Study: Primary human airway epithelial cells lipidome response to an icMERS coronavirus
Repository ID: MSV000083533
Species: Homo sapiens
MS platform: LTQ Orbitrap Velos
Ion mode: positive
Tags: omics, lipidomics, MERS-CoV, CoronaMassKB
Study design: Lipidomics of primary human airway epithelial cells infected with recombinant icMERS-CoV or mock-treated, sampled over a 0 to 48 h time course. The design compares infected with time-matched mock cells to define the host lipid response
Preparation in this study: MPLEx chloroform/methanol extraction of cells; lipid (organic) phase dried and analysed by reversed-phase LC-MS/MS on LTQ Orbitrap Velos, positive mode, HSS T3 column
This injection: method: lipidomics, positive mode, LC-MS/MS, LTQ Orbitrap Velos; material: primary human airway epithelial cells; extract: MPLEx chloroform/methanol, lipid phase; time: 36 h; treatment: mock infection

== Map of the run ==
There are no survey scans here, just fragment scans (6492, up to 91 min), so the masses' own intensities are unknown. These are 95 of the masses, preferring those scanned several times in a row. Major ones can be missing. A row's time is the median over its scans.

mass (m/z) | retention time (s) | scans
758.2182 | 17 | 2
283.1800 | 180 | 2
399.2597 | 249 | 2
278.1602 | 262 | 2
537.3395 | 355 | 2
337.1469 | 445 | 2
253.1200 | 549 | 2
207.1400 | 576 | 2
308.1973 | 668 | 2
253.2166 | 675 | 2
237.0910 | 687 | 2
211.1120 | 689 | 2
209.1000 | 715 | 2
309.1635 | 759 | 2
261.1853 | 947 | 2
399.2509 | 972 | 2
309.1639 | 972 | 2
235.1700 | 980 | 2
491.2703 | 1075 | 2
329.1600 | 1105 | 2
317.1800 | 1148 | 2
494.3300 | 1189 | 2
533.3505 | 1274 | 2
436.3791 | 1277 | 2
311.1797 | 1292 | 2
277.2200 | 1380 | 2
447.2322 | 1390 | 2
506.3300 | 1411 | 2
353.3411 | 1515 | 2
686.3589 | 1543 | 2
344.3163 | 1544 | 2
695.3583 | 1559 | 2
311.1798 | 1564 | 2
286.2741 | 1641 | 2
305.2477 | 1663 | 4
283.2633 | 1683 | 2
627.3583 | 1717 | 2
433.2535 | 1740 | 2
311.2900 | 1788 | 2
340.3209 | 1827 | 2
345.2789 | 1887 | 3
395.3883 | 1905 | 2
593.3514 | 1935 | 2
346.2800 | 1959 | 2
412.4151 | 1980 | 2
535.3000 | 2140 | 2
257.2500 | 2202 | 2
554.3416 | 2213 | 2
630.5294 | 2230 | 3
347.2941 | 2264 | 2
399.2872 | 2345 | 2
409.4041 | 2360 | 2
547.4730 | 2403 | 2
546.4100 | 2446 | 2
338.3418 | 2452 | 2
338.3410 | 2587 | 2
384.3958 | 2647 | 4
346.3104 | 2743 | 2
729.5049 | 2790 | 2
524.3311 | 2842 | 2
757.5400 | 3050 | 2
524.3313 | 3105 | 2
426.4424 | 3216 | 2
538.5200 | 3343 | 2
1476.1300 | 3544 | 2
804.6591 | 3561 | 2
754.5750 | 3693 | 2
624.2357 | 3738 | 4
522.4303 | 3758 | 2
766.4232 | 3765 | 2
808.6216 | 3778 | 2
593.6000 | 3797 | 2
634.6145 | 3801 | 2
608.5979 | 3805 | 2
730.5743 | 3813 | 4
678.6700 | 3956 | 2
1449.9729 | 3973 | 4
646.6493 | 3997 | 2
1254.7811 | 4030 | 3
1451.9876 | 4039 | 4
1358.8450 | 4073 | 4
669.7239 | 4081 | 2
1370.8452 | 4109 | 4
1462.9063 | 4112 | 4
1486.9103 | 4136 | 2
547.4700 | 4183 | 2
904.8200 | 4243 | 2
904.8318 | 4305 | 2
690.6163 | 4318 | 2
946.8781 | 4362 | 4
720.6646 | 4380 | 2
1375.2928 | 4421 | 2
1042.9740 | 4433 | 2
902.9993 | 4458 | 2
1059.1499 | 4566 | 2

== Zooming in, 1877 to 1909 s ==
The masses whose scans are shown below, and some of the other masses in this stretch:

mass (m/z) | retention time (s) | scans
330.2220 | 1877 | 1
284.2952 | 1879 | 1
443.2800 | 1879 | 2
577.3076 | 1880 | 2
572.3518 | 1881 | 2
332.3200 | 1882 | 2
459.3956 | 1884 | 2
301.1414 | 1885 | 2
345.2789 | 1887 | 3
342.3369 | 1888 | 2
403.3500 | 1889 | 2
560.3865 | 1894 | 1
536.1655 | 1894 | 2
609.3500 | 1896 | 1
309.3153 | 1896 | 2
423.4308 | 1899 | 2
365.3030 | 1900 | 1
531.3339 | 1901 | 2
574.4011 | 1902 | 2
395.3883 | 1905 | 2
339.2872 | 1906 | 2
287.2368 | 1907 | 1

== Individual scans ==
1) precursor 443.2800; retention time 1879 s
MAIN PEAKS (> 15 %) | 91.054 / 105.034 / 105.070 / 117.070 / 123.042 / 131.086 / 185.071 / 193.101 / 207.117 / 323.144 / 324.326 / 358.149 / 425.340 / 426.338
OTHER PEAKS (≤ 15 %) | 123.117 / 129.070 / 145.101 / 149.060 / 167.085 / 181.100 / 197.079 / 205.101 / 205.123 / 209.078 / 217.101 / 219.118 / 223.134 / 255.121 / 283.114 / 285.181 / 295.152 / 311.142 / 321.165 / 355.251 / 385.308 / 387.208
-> Best ion formula, uncertain: C27H39O5+. Confidence 0.59.
Peak formulas, by exact mass:
- 219.118 C17H15+
- 217.101 C17H13+
- 207.117 C16H15+
- 205.123 C13H17O2+
- 205.101 C16H13+
- 193.101 C15H13+
- 181.100 C14H13+
- 167.085 C13H11+
- 149.060 C9H9O2+
- 145.101 C11H13+
- 131.086 C10H11+
- 129.070 C10H9+
- 123.117 C9H15+
- 117.070 C9H9+
- 105.070 C8H9+
- 105.034 C7H5O+
- 91.054 C7H7+

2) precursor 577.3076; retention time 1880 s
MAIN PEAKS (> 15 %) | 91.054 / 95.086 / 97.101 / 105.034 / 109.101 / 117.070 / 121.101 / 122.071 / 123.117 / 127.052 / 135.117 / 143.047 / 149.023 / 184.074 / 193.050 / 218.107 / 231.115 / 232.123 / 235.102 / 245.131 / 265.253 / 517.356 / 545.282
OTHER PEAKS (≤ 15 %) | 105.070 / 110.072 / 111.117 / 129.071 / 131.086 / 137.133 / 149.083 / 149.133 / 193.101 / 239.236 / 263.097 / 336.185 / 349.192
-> Precursor loses CH4O to 545.282. By mass alone: 149.133 C11H17+, 137.133 C10H17+, 135.117 C10H15+, 131.086 C10H11+, 129.071 C10H9+, 123.117 C9H15+, 122.071 C6H8N3+, 121.101 C9H13+, 117.070 C9H9+, 111.117 C8H15+, 110.072 C5H8N3+, 109.101 C8H13+, 105.070 C8H9+, 97.101 C7H13+, 95.086 C7H11+, 91.054 C7H7+. Commonly read as 91.054 (benzyl or tropylium), though other structures fit.

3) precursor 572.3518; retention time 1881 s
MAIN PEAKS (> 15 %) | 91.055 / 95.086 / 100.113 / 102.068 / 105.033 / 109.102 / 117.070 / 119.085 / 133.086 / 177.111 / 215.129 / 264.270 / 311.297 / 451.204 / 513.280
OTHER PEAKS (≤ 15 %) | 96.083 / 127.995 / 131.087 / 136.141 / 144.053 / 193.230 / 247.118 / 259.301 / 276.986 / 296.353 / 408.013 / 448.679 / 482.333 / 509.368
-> Precursor loses C3H9N to 513.280. By mass alone: 133.086 C6H13O3+, 119.085 C9H11+, 117.070 C9H9+, 109.102 C8H13+, 100.113 C6H14N+, 95.086 C7H11+, 91.055 C7H7+. Commonly read as 133.086 (polyethylene glycol unit), 91.055 (benzyl or tropylium), though other structures fit.

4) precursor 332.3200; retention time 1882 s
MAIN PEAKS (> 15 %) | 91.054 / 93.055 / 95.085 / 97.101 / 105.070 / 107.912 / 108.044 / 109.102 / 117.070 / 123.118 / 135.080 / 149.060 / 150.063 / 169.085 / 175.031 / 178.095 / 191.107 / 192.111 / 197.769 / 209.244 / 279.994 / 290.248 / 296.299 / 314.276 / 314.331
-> Precursor loses 2 H2O to 296.299. By mass alone: 123.118 C9H15+, 117.070 C9H9+, 109.102 C8H13+, 105.070 C8H9+, 97.101 C7H13+, 95.085 C7H11+, 93.055 C3H9O3+, 91.054 C7H7+. Commonly read as 91.054 (benzyl or tropylium), though other structures fit.

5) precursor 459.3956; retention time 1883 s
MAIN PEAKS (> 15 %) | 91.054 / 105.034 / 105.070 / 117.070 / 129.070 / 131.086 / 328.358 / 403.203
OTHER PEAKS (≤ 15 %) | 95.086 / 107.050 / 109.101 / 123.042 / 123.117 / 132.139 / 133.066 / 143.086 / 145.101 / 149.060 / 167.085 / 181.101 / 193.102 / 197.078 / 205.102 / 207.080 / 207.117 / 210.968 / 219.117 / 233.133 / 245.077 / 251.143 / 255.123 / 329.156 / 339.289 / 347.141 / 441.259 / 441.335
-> By mass alone: 145.101 C11H13+, 143.086 C11H11+, 132.139 C7H18NO+, 131.086 C10H11+, 129.070 C10H9+, 123.117 C9H15+, 117.070 C9H9+, 109.101 C8H13+, 105.070 C8H9+, 95.086 C7H11+, 91.054 C7H7+. Commonly read as 91.054 (benzyl or tropylium), though other structures fit. Ranked ion formulas (unconfirmed): C29H51N2O2+, score 0.23.

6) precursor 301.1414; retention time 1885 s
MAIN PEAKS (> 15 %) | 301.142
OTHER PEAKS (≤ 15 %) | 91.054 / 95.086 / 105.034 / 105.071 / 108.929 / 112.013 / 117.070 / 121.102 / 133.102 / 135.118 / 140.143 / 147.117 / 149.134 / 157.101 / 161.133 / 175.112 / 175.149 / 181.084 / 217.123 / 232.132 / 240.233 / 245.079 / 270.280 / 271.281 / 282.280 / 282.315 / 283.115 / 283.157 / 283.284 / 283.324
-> Best ion formula, uncertain: C16H22NaO4+. Confidence 0.57.
Peak formulas, by exact mass:
- 301.142 precursor
- 245.079 C12H14NaO4+
- 217.123 C14H17O2+
- 181.084 C8H14NaO3+
- 175.149 C13H19+
- 175.112 C12H15O+
- 161.133 C12H17+
- 157.101 C12H13+
- 147.117 C11H15+
- 135.118 C10H15+
- 133.102 C10H13+
- 121.102 C9H13+
- 117.070 C9H9+
- 105.071 C8H9+
- 105.034 C7H5O+
- 95.086 C7H11+
- 91.054 C7H7+

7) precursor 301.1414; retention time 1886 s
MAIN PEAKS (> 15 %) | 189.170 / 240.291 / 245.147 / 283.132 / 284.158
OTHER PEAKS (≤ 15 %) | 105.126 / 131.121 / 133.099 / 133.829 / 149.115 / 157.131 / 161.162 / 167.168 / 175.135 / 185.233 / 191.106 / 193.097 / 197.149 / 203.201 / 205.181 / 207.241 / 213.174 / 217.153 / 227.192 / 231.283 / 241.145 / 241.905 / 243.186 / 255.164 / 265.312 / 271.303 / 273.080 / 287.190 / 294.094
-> Precursor loses H2O to 283.132. Ranked ion formulas (unconfirmed): C16H22NaO4+, score 0.09.

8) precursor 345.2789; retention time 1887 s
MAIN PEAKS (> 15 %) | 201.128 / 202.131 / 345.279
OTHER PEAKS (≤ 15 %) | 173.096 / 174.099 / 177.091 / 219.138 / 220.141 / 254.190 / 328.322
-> The ion is C23H37O2+. This scan alone may not settle the call. Confidence 0.90.
Peak formulas, by exact mass:
- 345.279 precursor
- 219.138 C14H19O2+
- 201.128 C14H17O+
- 173.096 C12H13O+

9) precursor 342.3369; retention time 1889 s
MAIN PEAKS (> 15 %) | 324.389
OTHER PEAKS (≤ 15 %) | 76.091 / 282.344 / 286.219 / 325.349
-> Best ion formula, uncertain: C21H44NO2+. Some main peaks are unassigned, so the spectrum may be mixed.

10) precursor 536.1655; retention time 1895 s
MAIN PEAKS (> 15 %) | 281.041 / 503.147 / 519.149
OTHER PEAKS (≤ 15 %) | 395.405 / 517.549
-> Reads as siloxane background ion. This scan alone may not settle the call. Confidence 0.93.

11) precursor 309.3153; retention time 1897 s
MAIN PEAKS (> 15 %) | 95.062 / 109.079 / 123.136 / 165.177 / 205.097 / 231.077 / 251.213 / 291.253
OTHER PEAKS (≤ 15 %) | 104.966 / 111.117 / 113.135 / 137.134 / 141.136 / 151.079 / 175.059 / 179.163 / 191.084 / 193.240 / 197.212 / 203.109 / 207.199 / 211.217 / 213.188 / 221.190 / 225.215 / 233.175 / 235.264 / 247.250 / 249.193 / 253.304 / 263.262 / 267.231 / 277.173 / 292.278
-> The ion is C21H41O+. This scan alone may not settle the call. Some main peaks are unassigned, so the spectrum may be mixed.

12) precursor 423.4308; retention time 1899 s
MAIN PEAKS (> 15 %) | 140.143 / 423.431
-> Likely formula C27H54N2O ([M+H]+, ion C27H55N2O+). Confidence 0.96.
Chance of each structure for C27H54N2O [M+H]+:
- N-(2,2,6,6-tetramethylpiperidin-4-yl)octadecanamide, CCCCCCCCCCCCCCCCCC(=O)NC1CC(C)(C)NC(C)(C)C1: 0.35
- none of these: 0.65
Peak formulas, by exact mass:
- 423.431 precursor
- 140.143 C9H18N+

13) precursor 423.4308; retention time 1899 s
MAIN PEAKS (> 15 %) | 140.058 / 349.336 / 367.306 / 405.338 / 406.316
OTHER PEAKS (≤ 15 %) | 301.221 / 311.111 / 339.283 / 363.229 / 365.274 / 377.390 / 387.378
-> The ion is C27H55N2O+. This scan alone may not settle the call.

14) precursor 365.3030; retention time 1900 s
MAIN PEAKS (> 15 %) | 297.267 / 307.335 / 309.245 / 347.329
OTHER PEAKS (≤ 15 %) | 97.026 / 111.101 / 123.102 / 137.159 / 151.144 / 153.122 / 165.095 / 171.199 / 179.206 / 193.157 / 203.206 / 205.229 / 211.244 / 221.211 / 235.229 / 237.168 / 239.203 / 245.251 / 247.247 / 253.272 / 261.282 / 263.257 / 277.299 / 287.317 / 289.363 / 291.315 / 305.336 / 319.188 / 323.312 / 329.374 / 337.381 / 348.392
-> Best ion formula, uncertain: C21H42NaO3+. This ion alone may not settle the call.

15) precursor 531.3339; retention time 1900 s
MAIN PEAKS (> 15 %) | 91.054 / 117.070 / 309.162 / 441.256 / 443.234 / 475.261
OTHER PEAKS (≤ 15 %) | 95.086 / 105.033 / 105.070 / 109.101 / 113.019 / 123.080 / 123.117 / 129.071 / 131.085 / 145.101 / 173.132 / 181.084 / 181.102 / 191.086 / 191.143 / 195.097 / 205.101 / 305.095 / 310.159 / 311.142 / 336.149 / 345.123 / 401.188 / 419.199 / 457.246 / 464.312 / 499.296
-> By mass alone: 129.071 C10H9+, 117.070 C9H9+, 109.101 C8H13+, 105.070 C8H9+, 95.086 C7H11+, 91.054 C7H7+. Commonly read as 91.054 (benzyl or tropylium), though other structures fit.

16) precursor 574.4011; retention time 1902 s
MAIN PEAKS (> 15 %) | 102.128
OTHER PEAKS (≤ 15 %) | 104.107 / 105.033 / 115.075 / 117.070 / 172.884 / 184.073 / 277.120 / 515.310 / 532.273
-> By mass alone: 104.107 C5H14NO+, 102.128 C6H16N+.

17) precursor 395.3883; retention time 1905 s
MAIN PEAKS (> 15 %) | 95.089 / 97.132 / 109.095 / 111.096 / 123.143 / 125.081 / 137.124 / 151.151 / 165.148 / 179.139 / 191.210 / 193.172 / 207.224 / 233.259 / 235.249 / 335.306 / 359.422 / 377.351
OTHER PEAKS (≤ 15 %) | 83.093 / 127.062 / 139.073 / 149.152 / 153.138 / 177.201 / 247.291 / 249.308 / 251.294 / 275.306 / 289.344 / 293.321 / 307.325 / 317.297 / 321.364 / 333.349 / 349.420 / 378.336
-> The ion is C26H51O2+. This scan alone may not settle the call. Some main peaks are unassigned, so the spectrum may be mixed.

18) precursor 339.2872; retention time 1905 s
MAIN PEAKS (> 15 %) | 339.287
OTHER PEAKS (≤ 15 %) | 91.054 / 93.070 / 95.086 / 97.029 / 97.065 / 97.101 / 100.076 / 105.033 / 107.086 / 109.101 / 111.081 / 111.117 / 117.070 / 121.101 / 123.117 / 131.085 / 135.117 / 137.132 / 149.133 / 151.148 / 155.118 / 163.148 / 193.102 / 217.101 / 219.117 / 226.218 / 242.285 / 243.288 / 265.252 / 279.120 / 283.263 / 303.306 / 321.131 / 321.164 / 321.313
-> By mass alone: 137.132 C10H17+, 135.117 C10H15+, 131.085 C10H11+, 123.117 C9H15+, 121.101 C9H13+, 117.070 C9H9+, 111.117 C8H15+, 111.081 C7H11O+, 109.101 C8H13+, 107.086 C8H11+, 97.101 C7H13+, 97.065 C6H9O+, 97.029 C5H5O2+, 95.086 C7H11+, 93.070 C7H9+, 91.054 C7H7+. Commonly read as 91.054 (benzyl or tropylium), though other structures fit.

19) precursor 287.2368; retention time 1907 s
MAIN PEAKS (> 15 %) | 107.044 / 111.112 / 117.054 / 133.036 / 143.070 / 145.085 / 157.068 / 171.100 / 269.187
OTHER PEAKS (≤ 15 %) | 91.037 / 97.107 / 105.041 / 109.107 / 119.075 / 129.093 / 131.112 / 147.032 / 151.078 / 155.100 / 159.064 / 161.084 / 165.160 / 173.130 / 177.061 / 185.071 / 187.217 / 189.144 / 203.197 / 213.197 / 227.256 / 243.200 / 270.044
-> Best ion formula, uncertain: C20H31O+.

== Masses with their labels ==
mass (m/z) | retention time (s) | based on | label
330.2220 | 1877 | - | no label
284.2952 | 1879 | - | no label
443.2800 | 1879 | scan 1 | tentatively C27H39O5+
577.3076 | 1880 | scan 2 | no label
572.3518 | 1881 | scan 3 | no label
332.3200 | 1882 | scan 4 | no label
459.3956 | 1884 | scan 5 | no label
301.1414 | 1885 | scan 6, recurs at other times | tentatively C16H22NaO4+ (perhaps background, or a peak's tail)
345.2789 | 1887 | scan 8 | probably C23H37O2+
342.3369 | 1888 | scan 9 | tentatively C21H44NO2+ (the spectrum may be mixed)
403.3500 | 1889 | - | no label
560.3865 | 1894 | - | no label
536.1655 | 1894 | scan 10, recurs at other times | probably a siloxane background ion (perhaps background, or a peak's tail)
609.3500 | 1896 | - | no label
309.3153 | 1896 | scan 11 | probably C21H41O+ (the spectrum may be mixed)
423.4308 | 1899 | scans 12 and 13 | probably C27H54N2O [M+H]+
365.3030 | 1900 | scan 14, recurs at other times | tentatively C21H42NaO3+ (perhaps background, or a peak's tail)
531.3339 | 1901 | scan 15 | no label
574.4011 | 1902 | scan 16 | no label
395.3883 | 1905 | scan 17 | probably C26H51O2+ (the spectrum may be mixed)
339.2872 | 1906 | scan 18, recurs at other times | no label (perhaps background, or a peak's tail)
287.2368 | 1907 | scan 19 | tentatively C20H31O+